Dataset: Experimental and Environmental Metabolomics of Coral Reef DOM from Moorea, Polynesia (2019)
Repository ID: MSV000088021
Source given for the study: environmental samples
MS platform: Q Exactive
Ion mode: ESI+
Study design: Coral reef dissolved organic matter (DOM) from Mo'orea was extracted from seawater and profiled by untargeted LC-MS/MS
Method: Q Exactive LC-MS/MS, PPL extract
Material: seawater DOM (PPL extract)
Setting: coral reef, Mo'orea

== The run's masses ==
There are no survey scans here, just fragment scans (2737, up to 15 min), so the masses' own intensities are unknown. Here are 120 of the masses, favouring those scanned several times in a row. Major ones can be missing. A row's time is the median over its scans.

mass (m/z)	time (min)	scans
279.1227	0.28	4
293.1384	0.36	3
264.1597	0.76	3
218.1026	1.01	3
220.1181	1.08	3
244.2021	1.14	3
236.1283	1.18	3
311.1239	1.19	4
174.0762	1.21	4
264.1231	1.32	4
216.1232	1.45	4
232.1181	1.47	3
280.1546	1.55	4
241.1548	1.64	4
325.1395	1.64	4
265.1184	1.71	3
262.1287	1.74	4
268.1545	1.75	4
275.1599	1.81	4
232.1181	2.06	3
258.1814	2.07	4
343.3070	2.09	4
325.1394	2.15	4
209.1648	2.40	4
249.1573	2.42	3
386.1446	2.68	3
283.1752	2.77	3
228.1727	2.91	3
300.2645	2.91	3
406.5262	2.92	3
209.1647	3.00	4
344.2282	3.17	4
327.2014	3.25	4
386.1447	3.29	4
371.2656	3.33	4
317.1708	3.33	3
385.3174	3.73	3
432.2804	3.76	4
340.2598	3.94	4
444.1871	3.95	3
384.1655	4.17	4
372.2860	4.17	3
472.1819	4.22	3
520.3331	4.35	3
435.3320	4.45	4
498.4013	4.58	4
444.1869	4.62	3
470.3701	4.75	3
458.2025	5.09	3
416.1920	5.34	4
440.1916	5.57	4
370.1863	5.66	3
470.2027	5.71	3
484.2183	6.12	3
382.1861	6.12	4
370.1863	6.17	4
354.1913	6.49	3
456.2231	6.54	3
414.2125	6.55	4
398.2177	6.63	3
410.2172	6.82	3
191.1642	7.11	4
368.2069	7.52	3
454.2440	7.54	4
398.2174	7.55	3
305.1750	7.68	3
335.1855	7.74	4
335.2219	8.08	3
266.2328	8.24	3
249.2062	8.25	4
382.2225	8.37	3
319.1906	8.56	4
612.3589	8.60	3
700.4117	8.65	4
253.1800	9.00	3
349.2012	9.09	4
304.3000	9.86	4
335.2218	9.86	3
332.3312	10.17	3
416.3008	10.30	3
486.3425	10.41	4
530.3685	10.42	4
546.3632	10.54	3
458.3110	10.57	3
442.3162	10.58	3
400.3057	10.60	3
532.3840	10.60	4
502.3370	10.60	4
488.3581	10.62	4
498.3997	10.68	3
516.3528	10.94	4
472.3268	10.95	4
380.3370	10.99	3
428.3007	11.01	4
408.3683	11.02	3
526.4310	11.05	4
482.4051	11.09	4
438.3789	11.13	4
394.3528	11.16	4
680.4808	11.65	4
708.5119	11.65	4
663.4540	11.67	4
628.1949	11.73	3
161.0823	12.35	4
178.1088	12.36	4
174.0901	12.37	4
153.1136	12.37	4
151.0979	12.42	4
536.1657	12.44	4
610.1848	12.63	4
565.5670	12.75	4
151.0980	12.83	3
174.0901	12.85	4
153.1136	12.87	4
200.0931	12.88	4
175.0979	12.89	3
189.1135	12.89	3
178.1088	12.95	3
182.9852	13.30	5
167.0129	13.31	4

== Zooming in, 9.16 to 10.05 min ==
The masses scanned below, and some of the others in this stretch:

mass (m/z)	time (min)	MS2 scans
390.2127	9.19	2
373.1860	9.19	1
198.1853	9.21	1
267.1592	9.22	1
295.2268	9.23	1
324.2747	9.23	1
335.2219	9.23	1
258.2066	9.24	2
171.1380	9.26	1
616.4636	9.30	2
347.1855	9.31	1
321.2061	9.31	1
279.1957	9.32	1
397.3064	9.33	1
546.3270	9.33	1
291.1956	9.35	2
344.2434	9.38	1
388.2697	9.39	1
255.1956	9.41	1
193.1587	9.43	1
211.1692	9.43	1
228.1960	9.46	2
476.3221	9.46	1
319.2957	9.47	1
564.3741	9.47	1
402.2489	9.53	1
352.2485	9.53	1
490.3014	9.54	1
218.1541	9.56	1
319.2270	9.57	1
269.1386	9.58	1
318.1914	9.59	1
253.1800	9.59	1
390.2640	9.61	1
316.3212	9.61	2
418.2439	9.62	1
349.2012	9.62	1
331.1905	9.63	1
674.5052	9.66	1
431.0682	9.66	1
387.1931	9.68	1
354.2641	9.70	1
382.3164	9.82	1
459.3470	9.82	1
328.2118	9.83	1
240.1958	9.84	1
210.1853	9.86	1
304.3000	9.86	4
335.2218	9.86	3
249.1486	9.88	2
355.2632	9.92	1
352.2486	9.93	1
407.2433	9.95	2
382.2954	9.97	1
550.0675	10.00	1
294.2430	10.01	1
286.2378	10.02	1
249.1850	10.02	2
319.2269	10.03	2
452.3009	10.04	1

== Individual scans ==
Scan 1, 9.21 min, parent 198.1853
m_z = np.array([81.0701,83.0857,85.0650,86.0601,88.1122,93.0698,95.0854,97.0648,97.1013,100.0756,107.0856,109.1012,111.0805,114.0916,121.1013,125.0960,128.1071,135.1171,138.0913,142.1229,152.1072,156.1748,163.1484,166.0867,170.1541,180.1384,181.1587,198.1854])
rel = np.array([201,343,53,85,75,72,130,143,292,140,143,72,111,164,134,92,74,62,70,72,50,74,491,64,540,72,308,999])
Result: Ion formula C12H24NO+; adduct and structure open.
Peaks:
- 198.1854 C12H24NO+ (precursor)
- 181.1587 C12H21O+ loss of NH3
- 170.1541 C10H20NO+ loss of C2H4
- 163.1484 C12H19+ loss of H2O + NH3
- 156.1748 C10H22N+ loss of C2H2O
- 142.1229 C8H16NO+ loss of C4H8
- 135.1171 C10H15+
- 128.1071 C7H14NO+ loss of C5H10
- 125.0960 C8H13O+ loss of C4H11N
- 121.1013 C9H13+
- 114.0916 C6H12NO+ loss of C6H12
- 111.0805 C7H11O+ loss of C5H13N
- 109.1012 C8H13+ loss of C4H11NO
- 107.0856 C8H11+
- 100.0756 C5H10NO+ loss of C7H14
- 97.1013 C7H13+ loss of C5H11NO
- 97.0648 C6H9O+ loss of C6H15N
- 95.0854 C7H11+ loss of C5H13NO
- 93.0698 C7H9+
- 88.1122 C5H14N+ loss of C7H10O
- 86.0601 C4H8NO+ loss of C8H16
- 85.0650 C5H9O+ loss of C7H15N
- 83.0857 C6H11+ loss of C6H13NO
- 81.0701 C6H9+ loss of C6H15NO

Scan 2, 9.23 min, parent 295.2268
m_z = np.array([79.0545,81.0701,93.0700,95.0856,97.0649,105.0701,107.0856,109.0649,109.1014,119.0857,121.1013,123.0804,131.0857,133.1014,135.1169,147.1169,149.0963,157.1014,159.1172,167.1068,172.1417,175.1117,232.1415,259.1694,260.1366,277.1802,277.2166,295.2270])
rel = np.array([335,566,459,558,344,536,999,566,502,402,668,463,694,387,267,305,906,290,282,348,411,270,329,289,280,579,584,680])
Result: Ion formula C18H31O3+; adduct and structure open.
Peaks:
- 295.2270 C18H31O3+ (precursor)
- 277.2166 C18H29O2+ loss of H2O
- 167.1068 C10H15O2+ loss of C8H16O
- 159.1172 C12H15+
- 157.1014 C12H13+
- 149.0963 C10H13O+ loss of C8H18O2
- 147.1169 C11H15+ loss of C7H16O3
- 135.1169 C10H15+ loss of C8H16O3
- 133.1014 C10H13+ loss of C8H18O3
- 131.0857 C10H11+
- 123.0804 C8H11O+ loss of C10H20O2
- 121.1013 C9H13+ loss of C9H18O3
- 119.0857 C9H11+ loss of C9H20O3
- 109.1014 C8H13+ loss of C10H18O3
- 109.0649 C7H9O+ loss of C11H22O2
- 107.0856 C8H11+ loss of C10H20O3
- 105.0701 C8H9+ loss of C10H22O3
- 97.0649 C6H9O+ loss of C12H22O2
- 95.0856 C7H11+
- 93.0700 C7H9+
- 81.0701 C6H9+
- 79.0545 C6H7+

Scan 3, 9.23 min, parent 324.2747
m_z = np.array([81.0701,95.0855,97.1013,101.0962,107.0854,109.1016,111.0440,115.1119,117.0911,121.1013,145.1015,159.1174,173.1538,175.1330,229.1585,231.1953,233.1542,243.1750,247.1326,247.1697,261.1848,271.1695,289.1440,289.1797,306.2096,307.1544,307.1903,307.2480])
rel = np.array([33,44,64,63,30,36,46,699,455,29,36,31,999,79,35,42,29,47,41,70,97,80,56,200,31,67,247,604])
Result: Ion C16H38NO5+, likely [M+NH4]+ of C16H34O5; structure open. Likely class: Organooxygen compounds.
Structure candidates for C16H34O5 [M+NH4]+, most likely first:
- CCCCOCC(C)OCC(C)OCC(C)OCC(C)O (0.45)
- 3-[3-[3-(3-butoxypropoxy)propoxy]propoxy]propan-1-ol, CCCCOCCCOCCCOCCCOCCCO (0.16)
- 2-[2-[2-(2-butoxypropoxy)propoxy]propoxy]propan-1-ol, CCCCOC(C)COC(C)COC(C)COC(C)CO (0.04)
- other (0.35)
Peaks:
- 307.2480 C16H35O5+ loss of NH3
- 231.1953 C13H27O3+
- 175.1330 C9H19O3+
- 173.1538 C10H21O2+
- 117.0911 C6H13O2+
- 115.1119 C7H15O+
- 111.0440 C6H7O2+
- 101.0962 C6H13O+
- 97.1013 C7H13+
- 95.0855 C7H11+

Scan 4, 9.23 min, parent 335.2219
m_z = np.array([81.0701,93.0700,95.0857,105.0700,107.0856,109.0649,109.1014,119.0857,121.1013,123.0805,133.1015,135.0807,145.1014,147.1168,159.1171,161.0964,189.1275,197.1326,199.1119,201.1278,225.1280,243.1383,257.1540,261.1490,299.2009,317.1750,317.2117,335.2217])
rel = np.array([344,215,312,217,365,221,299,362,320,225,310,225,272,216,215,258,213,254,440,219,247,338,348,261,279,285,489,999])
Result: Ion formula C20H31O4+; adduct and structure open.
Peaks:
- 335.2217 C20H31O4+ (precursor)
- 317.2117 C20H29O3+ loss of H2O
- 299.2009 C20H27O2+ loss of 2 H2O
- 261.1490 C16H21O3+ loss of C4H10O
- 257.1540 C17H21O2+
- 201.1278 C14H17O+ loss of C6H14O3
- 189.1275 C13H17O+ loss of C7H14O3
- 161.0964 C11H13O+ loss of C9H18O3
- 159.1171 C12H15+ loss of C8H16O4
- 147.1168 C11H15+ loss of C9H16O4
- 145.1014 C11H13+ loss of C9H18O4
- 135.0807 C9H11O+
- 133.1015 C10H13+
- 123.0805 C8H11O+
- 121.1013 C9H13+
- 119.0857 C9H11+
- 109.1014 C8H13+
- 109.0649 C7H9O+
- 107.0856 C8H11+
- 105.0700 C8H9+
- 95.0857 C7H11+
- 93.0700 C7H9+
- 81.0701 C6H9+

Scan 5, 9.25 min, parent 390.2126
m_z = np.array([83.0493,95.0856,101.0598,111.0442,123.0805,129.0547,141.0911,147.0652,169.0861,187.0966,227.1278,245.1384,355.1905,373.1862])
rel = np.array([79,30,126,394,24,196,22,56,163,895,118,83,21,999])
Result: Ion formula C18H32NO8+; adduct and structure open. Likely class: Carboxylic acids and derivatives.
Peaks:
- 373.1862 C18H29O8+ loss of NH3
- 245.1384 C12H21O5+ loss of C6H11NO3
- 227.1278 C12H19O4+ loss of C6H13NO4
- 187.0966 C9H15O4+
- 169.0861 C9H13O3+
- 147.0652 C6H11O4+
- 129.0547 C6H9O3+
- 111.0442 C6H7O2+
- 101.0598 C5H9O2+
- 83.0493 C5H7O+

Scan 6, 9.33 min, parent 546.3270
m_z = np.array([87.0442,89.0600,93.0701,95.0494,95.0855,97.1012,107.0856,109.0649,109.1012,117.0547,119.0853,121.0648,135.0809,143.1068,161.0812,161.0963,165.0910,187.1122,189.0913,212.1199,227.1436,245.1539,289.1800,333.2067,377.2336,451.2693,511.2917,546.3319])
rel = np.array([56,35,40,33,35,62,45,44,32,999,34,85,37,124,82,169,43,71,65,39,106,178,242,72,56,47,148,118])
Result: Ion C27H48NO10+, likely [M+NH4]+ of C27H44O10; structure open.
Peaks:
- 546.3319 C27H48NO10+ (precursor)
- 511.2917 C27H43O9+ loss of H2O + NH3
- 451.2693 C25H39O7+
- 289.1800 C18H25O3+
- 245.1539 C16H21O2+
- 227.1436 C16H19O+
- 189.0913 C12H13O2+
- 187.1122 C13H15O+
- 165.0910 C10H13O2+
- 161.0963 C11H13O+
- 161.0812 C7H13O4+
- 143.1068 C8H15O2+
- 121.0648 C8H9O+
- 117.0547 C5H9O3+
- 109.0649 C7H9O+
- 107.0856 C8H11+
- 97.1012 C7H13+
- 87.0442 C4H7O2+

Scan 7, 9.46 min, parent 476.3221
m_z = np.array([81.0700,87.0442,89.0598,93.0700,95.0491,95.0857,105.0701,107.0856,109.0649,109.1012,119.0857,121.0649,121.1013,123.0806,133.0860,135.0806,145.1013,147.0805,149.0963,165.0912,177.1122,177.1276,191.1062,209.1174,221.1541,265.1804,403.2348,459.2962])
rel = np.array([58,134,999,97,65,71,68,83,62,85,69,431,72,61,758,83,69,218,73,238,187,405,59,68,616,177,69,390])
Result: Ion C24H46NO8+, likely [M+NH4]+ of C24H42O8; structure open.
Structure candidates for C24H42O8 [M+NH4]+, most likely first:
- CC(C)(C)c1ccc(OCCOCCOCCOCCOCCOCCOCCO)cc1 (in silico) (0.12)
- CCC(C)c1ccc(OCCOCCOCCOCCOCCOCCOCCO)cc1 (in silico) (0.03)
- other (0.85)
Peaks:
- 459.2962 C24H43O8+ loss of NH3
- 221.1541 C14H21O2+
- 209.1174 C12H17O3+
- 191.1062 C12H15O2+
- 177.1276 C12H17O+
- 177.1122 C8H17O4+
- 165.0912 C10H13O2+
- 149.0963 C10H13O+
- 147.0805 C10H11O+
- 145.1013 C11H13+
- 135.0806 C9H11O+
- 133.0860 C6H13O3+
- 123.0806 C8H11O+
- 121.1013 C9H13+
- 121.0649 C8H9O+
- 119.0857 C9H11+
- 109.1012 C8H13+
- 109.0649 C7H9O+
- 107.0856 C8H11+
- 105.0701 C8H9+
- 95.0857 C7H11+
- 95.0491 C6H7O+
- 93.0700 C7H9+
- 89.0598 C4H9O2+
- 87.0442 C4H7O2+
- 81.0700 C6H9+

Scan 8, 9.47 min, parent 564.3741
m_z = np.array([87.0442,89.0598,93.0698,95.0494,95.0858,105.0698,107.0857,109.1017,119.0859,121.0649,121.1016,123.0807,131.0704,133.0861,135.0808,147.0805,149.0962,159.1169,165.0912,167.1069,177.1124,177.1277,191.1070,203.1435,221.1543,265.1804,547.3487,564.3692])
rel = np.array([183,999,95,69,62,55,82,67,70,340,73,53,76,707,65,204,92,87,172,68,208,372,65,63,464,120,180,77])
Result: Ion C28H54NO10+, likely [M+NH4]+ of C28H50O10; structure open. Likely class: Benzene and substituted derivatives.
Structure candidates for C28H50O10 [M+NH4]+, most likely first:
- CC(C)(C)c1ccc(OCCOCCOCCOCCOCCOCCOCCOCCOCCO)cc1 (in silico) (0.14)
- other (0.86)
Peaks:
- 564.3692 C28H54NO10+ (precursor)
- 547.3487 C28H51O10+ loss of NH3
- 265.1804 C16H25O3+
- 221.1543 C14H21O2+
- 203.1435 C14H19O+
- 191.1070 C12H15O2+
- 177.1277 C12H17O+
- 177.1124 C8H17O4+
- 167.1069 C10H15O2+
- 165.0912 C10H13O2+
- 159.1169 C12H15+
- 149.0962 C10H13O+
- 147.0805 C10H11O+
- 135.0808 C9H11O+
- 133.0861 C6H13O3+
- 131.0704 C6H11O3+
- 123.0807 C8H11O+
- 121.1016 C9H13+
- 121.0649 C8H9O+
- 119.0859 C9H11+
- 109.1017 C8H13+
- 107.0857 C8H11+
- 105.0698 C8H9+
- 95.0858 C7H11+
- 95.0494 C6H7O+
- 93.0698 C7H9+
- 89.0598 C4H9O2+
- 87.0442 C4H7O2+

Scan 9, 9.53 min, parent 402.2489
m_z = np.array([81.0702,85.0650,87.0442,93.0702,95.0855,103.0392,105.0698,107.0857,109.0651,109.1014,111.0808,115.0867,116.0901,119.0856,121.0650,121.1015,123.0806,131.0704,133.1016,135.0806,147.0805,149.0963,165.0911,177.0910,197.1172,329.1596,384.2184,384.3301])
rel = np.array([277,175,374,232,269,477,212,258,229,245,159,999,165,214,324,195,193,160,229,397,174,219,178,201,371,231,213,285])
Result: Tentative composition C20H36NO7+. This ion alone may not settle the call.
Peaks:
- 329.1596 C16H25O7+ loss of C4H11N
- 197.1172 C11H17O3+
- 177.0910 C11H13O2+
- 165.0911 C10H13O2+
- 149.0963 C10H13O+
- 147.0805 C10H11O+
- 135.0806 C9H11O+
- 133.1016 C10H13+
- 131.0704 C6H11O3+
- 123.0806 C8H11O+
- 121.1015 C9H13+
- 121.0650 C8H9O+
- 119.0856 C9H11+
- 111.0808 C7H11O+
- 109.1014 C8H13+
- 109.0651 C7H9O+
- 107.0857 C8H11+
- 105.0698 C8H9+
- 103.0392 C4H7O3+
- 95.0855 C7H11+
- 93.0702 C7H9+
- 87.0442 C4H7O2+
- 85.0650 C5H9O+
- 81.0702 C6H9+

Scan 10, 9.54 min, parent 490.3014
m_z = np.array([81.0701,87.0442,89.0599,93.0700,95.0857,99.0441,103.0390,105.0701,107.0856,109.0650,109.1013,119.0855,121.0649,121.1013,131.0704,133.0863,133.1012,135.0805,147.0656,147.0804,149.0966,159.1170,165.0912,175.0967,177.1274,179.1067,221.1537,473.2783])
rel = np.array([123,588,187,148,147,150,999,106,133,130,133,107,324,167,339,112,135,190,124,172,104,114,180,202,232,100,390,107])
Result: Tentative composition C24H44NO9+.
Peaks:
- 221.1537 C14H21O2+
- 179.1067 C11H15O2+
- 177.1274 C12H17O+
- 175.0967 C8H15O4+
- 165.0912 C10H13O2+
- 159.1170 C12H15+
- 149.0966 C10H13O+
- 147.0804 C10H11O+
- 147.0656 C6H11O4+
- 135.0805 C9H11O+
- 133.1012 C10H13+
- 133.0863 C6H13O3+
- 131.0704 C6H11O3+
- 121.1013 C9H13+
- 121.0649 C8H9O+
- 119.0855 C9H11+
- 109.1013 C8H13+
- 109.0650 C7H9O+
- 107.0856 C8H11+
- 105.0701 C8H9+
- 103.0390 C4H7O3+
- 99.0441 C5H7O2+
- 95.0857 C7H11+
- 93.0700 C7H9+
- 89.0599 C4H9O2+
- 87.0442 C4H7O2+
- 81.0701 C6H9+

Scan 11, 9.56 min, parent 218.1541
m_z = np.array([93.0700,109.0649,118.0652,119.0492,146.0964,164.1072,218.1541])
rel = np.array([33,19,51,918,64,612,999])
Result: Ion C14H20NO+, likely [M+H]+ of C14H19NO; structure open. Likely class: Benzene and substituted derivatives.
Peaks:
- 218.1541 C14H20NO+ (precursor)
- 164.1072 C10H14NO+ loss of C4H6
- 146.0964 C10H12N+ loss of C4H8O
- 119.0492 C8H7O+ loss of C6H13N
- 118.0652 C8H8N+ loss of C6H12O

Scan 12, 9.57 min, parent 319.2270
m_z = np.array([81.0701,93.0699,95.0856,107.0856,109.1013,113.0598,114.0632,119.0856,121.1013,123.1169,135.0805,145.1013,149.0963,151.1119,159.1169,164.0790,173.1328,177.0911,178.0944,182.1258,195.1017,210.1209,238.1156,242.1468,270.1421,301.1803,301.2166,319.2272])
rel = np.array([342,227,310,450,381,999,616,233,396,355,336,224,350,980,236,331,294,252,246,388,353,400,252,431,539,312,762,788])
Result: Ion formula C20H31O3+; adduct and structure open.
Peaks:
- 319.2272 C20H31O3+ (precursor)
- 301.2166 C20H29O2+ loss of H2O
- 195.1017 C11H15O3+ loss of C9H16
- 177.0911 C11H13O2+ loss of C9H18O
- 173.1328 C13H17+ loss of C7H14O3
- 159.1169 C12H15+ loss of C8H16O3
- 151.1119 C10H15O+ loss of C10H16O2
- 149.0963 C10H13O+ loss of C10H18O2
- 145.1013 C11H13+ loss of C9H18O3
- 135.0805 C9H11O+ loss of C11H20O2
- 123.1169 C9H15+ loss of C11H16O3
- 121.1013 C9H13+ loss of C11H18O3
- 119.0856 C9H11+
- 113.0598 C6H9O2+
- 109.1013 C8H13+
- 107.0856 C8H11+
- 95.0856 C7H11+
- 93.0699 C7H9+
- 81.0701 C6H9+

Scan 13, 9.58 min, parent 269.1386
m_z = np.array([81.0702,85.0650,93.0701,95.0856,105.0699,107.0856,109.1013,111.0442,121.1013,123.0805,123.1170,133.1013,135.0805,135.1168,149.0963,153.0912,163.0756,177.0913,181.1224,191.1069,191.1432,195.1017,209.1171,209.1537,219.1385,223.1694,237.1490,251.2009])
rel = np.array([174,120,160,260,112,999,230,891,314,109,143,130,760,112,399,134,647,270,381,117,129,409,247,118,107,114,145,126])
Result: Ion formula C14H21O5+; adduct and structure open.
Peaks:
- 209.1171 C12H17O3+ loss of C2H4O2
- 195.1017 C11H15O3+ loss of C3H6O2
- 191.1432 C13H19O+ loss of CH2O4
- 191.1069 C12H15O2+ loss of C2H6O3
- 181.1224 C11H17O2+ loss of C3H4O3
- 177.0913 C11H13O2+ loss of C3H8O3
- 163.0756 C10H11O2+ loss of C4H10O3
- 153.0912 C9H13O2+ loss of C5H8O3
- 149.0963 C10H13O+ loss of C4H8O4
- 135.1168 C10H15+ loss of C4H6O5
- 135.0805 C9H11O+ loss of C5H10O4
- 133.1013 C10H13+ loss of C4H8O5
- 123.1170 C9H15+ loss of C5H6O5
- 123.0805 C8H11O+ loss of C6H10O4
- 121.1013 C9H13+ loss of C5H8O5
- 111.0442 C6H7O2+ loss of C8H14O3
- 109.1013 C8H13+ loss of C6H8O5
- 107.0856 C8H11+ loss of C6H10O5
- 105.0699 C8H9+ loss of C6H12O5
- 95.0856 C7H11+ loss of C7H10O5
- 93.0701 C7H9+ loss of C7H12O5
- 85.0650 C5H9O+ loss of C9H12O4
- 81.0702 C6H9+ loss of C8H12O5

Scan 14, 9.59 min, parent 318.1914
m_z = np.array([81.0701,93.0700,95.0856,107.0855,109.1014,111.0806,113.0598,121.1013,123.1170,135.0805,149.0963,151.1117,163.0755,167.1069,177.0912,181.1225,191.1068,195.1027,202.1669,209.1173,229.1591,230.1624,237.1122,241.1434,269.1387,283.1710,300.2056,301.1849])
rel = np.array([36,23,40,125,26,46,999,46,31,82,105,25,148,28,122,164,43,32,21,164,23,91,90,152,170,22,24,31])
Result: Ion C15H28NO6+, likely [M+NH4]+ of C15H24O6; structure open.
Peaks:
- 269.1387 C14H21O5+
- 241.1434 C13H21O4+ loss of C2H7NO2
- 237.1122 C13H17O4+
- 209.1173 C12H17O3+
- 191.1068 C12H15O2+
- 181.1225 C11H17O2+ loss of C4H11NO4
- 163.0755 C10H11O2+
- 149.0963 C10H13O+
- 135.0805 C9H11O+
- 121.1013 C9H13+ loss of C6H15NO6
- 113.0598 C6H9O2+
- 111.0806 C7H11O+
- 107.0855 C8H11+
- 95.0856 C7H11+

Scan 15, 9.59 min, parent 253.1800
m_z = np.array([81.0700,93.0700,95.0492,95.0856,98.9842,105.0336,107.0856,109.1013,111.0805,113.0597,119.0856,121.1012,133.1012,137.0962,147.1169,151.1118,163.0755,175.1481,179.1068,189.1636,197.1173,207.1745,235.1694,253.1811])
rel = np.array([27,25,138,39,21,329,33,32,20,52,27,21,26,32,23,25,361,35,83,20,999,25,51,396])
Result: Ion formula C15H25O3+; adduct and structure open.
Peaks:
- 253.1811 C15H25O3+ (precursor)
- 235.1694 C15H23O2+ loss of H2O
- 197.1173 C11H17O3+ loss of C4H8
- 179.1068 C11H15O2+ loss of C4H10O
- 113.0597 C6H9O2+ loss of C9H16O
- 105.0336 C7H5O+
- 95.0492 C6H7O+ loss of C9H18O2

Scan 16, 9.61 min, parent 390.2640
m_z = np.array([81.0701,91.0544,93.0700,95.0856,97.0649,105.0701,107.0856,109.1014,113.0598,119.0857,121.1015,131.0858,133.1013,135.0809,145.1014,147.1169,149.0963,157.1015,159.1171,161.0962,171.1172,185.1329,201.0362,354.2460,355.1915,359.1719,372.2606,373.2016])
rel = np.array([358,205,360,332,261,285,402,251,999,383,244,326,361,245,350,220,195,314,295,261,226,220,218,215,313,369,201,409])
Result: Ion formula C23H36NO4+; adduct and structure open.
Peaks:
- 185.1329 C14H17+
- 171.1172 C13H15+
- 161.0962 C11H13O+
- 159.1171 C12H15+
- 157.1015 C12H13+
- 149.0963 C10H13O+
- 147.1169 C11H15+
- 145.1014 C11H13+
- 135.0809 C9H11O+
- 133.1013 C10H13+
- 131.0858 C10H11+
- 121.1015 C9H13+
- 119.0857 C9H11+
- 113.0598 C6H9O2+
- 109.1014 C8H13+
- 107.0856 C8H11+
- 105.0701 C8H9+
- 97.0649 C6H9O+
- 95.0856 C7H11+
- 93.0700 C7H9+
- 91.0544 C7H7+
- 81.0701 C6H9+

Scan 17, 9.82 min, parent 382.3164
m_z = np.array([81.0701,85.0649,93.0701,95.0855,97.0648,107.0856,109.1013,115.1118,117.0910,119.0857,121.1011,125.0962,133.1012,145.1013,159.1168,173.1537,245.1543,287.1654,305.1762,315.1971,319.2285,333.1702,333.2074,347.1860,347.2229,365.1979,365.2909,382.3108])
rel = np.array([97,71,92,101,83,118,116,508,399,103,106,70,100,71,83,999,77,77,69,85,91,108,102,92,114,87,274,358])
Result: Ion C19H44NO6+, likely [M+NH4]+ of C19H40O6; structure open. Likely class: Organooxygen compounds.
Peaks:
- 365.2909 C19H41O6+ loss of NH3
- 173.1537 C10H21O2+
- 159.1168 C12H15+
- 145.1013 C11H13+
- 133.1012 C10H13+
- 125.0962 C8H13O+
- 121.1011 C9H13+
- 119.0857 C9H11+
- 117.0910 C6H13O2+
- 115.1118 C7H15O+
- 109.1013 C8H13+
- 107.0856 C8H11+
- 97.0648 C6H9O+
- 95.0855 C7H11+
- 93.0701 C7H9+
- 85.0649 C5H9O+
- 81.0701 C6H9+

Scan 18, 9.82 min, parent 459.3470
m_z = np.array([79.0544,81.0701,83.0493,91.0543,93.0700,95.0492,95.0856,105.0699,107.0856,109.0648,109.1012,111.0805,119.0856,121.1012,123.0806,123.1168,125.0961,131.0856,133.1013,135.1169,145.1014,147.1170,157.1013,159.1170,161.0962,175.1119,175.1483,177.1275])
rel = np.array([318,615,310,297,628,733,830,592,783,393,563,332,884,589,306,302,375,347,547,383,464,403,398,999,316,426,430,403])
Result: Ion formula C29H47O4+; adduct and structure open.
Peaks:
- 177.1275 C12H17O+
- 175.1483 C13H19+
- 175.1119 C12H15O+
- 161.0962 C11H13O+
- 159.1170 C12H15+
- 157.1013 C12H13+
- 147.1170 C11H15+
- 145.1014 C11H13+
- 135.1169 C10H15+
- 133.1013 C10H13+
- 131.0856 C10H11+
- 125.0961 C8H13O+
- 123.1168 C9H15+
- 123.0806 C8H11O+
- 121.1012 C9H13+
- 119.0856 C9H11+
- 111.0805 C7H11O+
- 109.1012 C8H13+
- 109.0648 C7H9O+
- 107.0856 C8H11+
- 105.0699 C8H9+
- 95.0856 C7H11+
- 95.0492 C6H7O+
- 93.0700 C7H9+
- 91.0543 C7H7+
- 83.0493 C5H7O+
- 81.0701 C6H9+
- 79.0544 C6H7+

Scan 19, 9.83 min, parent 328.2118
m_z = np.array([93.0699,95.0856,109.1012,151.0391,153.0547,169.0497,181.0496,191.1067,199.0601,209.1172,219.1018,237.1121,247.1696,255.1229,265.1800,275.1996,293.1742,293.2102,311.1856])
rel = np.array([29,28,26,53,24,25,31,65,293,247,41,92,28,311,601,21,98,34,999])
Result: Ion C17H30NO5+, likely [M+NH4]+ of C17H26O5; structure open.
Peaks:
- 311.1856 C17H27O5+ loss of NH3
- 293.1742 C17H25O4+ loss of H2O + NH3
- 265.1800 C16H25O3+ loss of CH5NO2
- 255.1229 C13H19O5+ loss of C4H11N
- 209.1172 C12H17O3+ loss of C5H13NO2
- 199.0601 C9H11O5+ loss of C8H19N
- 151.0391 C8H7O3+

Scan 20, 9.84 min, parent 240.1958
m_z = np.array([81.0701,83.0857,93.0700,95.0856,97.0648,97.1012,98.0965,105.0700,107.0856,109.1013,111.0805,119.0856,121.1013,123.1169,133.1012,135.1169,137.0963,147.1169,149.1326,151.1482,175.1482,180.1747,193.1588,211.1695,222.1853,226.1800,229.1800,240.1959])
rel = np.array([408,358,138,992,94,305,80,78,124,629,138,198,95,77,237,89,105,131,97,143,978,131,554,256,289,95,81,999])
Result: Ion formula C14H26NO2+; adduct and structure open.
Peaks:
- 240.1959 C14H26NO2+ (precursor)
- 226.1800 C13H24NO2+ loss of CH2
- 222.1853 C14H24NO+ loss of H2O
- 211.1695 C13H23O2+ loss of CH3N
- 193.1588 C13H21O+ loss of CH5NO
- 180.1747 C12H22N+ loss of C2H4O2
- 175.1482 C13H19+
- 151.1482 C11H19+ loss of C3H7NO2
- 149.1326 C11H17+ loss of C3H9NO2
- 147.1169 C11H15+
- 137.0963 C9H13O+ loss of C5H13NO
- 135.1169 C10H15+ loss of C4H11NO2
- 123.1169 C9H15+ loss of C5H11NO2
- 121.1013 C9H13+ loss of C5H13NO2
- 119.0856 C9H11+
- 111.0805 C7H11O+ loss of C7H15NO
- 109.1013 C8H13+ loss of C6H13NO2
- 107.0856 C8H11+ loss of C6H15NO2
- 105.0700 C8H9+
- 98.0965 C6H12N+ loss of C8H14O2
- 97.1012 C7H13+ loss of C7H13NO2
- 97.0648 C6H9O+ loss of C8H17NO
- 95.0856 C7H11+ loss of C7H15NO2
- 93.0700 C7H9+ loss of C7H17NO2
- 83.0857 C6H11+ loss of C8H15NO2
- 81.0701 C6H9+ loss of C8H17NO2

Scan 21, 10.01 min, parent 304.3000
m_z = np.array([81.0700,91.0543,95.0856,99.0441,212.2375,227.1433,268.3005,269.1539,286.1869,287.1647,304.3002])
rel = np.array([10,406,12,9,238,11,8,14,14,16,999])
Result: Benzododecinium, CCCCCCCCCCCC[N+](C)(C)Cc1ccccc1 or a close isomer (C21H38N, [M]+). Likely class: Benzene and substituted derivatives.
Peaks:
- 304.3002 C21H38N+ (precursor)
- 212.2375 C14H30N+ loss of C7H8
- 91.0543 C7H7+

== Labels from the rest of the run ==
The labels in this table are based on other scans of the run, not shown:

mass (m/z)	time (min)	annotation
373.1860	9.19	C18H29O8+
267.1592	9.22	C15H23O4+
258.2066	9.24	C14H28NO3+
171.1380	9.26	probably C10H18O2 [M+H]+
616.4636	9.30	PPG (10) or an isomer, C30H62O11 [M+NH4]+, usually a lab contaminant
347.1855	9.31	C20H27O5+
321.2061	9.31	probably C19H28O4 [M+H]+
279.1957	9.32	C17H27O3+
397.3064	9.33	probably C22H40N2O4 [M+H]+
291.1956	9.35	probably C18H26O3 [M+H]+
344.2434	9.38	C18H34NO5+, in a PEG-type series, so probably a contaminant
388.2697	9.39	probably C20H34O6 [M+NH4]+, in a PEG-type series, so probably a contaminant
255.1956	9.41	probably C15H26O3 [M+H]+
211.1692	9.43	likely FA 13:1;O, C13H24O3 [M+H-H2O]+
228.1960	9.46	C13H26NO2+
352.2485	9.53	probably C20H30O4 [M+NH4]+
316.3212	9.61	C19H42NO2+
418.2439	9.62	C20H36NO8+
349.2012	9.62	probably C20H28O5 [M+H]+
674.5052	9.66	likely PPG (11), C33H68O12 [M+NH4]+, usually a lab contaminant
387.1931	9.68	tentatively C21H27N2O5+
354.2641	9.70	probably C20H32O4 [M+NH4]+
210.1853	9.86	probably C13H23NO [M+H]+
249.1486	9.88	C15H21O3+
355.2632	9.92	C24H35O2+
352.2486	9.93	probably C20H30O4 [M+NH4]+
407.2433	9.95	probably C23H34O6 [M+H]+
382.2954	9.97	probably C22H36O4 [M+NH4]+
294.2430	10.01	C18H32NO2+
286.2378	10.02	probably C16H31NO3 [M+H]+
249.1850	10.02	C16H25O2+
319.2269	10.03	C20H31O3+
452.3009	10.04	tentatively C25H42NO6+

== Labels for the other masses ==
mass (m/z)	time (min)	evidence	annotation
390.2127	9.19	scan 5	C18H32NO8+
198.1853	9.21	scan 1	C12H24NO+
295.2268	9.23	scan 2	C18H31O3+
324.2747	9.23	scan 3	probably C16H34O5 [M+NH4]+
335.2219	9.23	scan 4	C20H31O4+
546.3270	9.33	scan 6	probably C27H44O10 [M+NH4]+
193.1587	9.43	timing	probably [M+H-2H2O]+ of the molecule that gives 211.1692 (likely FA 13:1;O)
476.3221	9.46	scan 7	probably C24H42O8 [M+NH4]+, in a PEG-type series, so probably a contaminant
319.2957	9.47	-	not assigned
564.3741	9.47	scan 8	probably C28H50O10 [M+NH4]+, in a PEG-type series, so probably a contaminant
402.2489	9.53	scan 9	tentatively C20H36NO7+
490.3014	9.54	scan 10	tentatively C24H44NO9+
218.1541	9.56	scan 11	probably C14H19NO [M+H]+
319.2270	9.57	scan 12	C20H31O3+
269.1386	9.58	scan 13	C14H21O5+
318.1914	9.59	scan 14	probably C15H24O6 [M+NH4]+
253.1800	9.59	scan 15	C15H25O3+
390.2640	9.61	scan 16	C23H36NO4+
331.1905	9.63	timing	probably [M+H-H2O]+ of the molecule that gives 349.2012 (C20H28O5)
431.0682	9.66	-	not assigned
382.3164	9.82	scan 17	probably C19H40O6 [M+NH4]+
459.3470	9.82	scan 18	C29H47O4+
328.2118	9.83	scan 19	probably C17H26O5 [M+NH4]+
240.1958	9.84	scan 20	C14H26NO2+
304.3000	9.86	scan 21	Benzododecinium or an isomer, C21H38N [M]+, usually a lab contaminant
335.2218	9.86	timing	probably [M+H]+ of the molecule that gives 352.2486 (C20H30O4)
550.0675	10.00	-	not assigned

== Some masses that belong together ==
- At 9.43 min, 2 masses probably come from one molecule, likely FA 13:1;O (C13H24O3): 211.1692 [M+H-H2O]+ and 193.1587 [M+H-2H2O]+.
- At 9.62 min, 2 masses probably come from one molecule, C20H28O5: 349.2012 [M+H]+ and 331.1905 [M+H-H2O]+.
- At 9.93 min, 2 masses probably come from one molecule, C20H30O4: 352.2486 [M+NH4]+ and 335.2218 [M+H]+.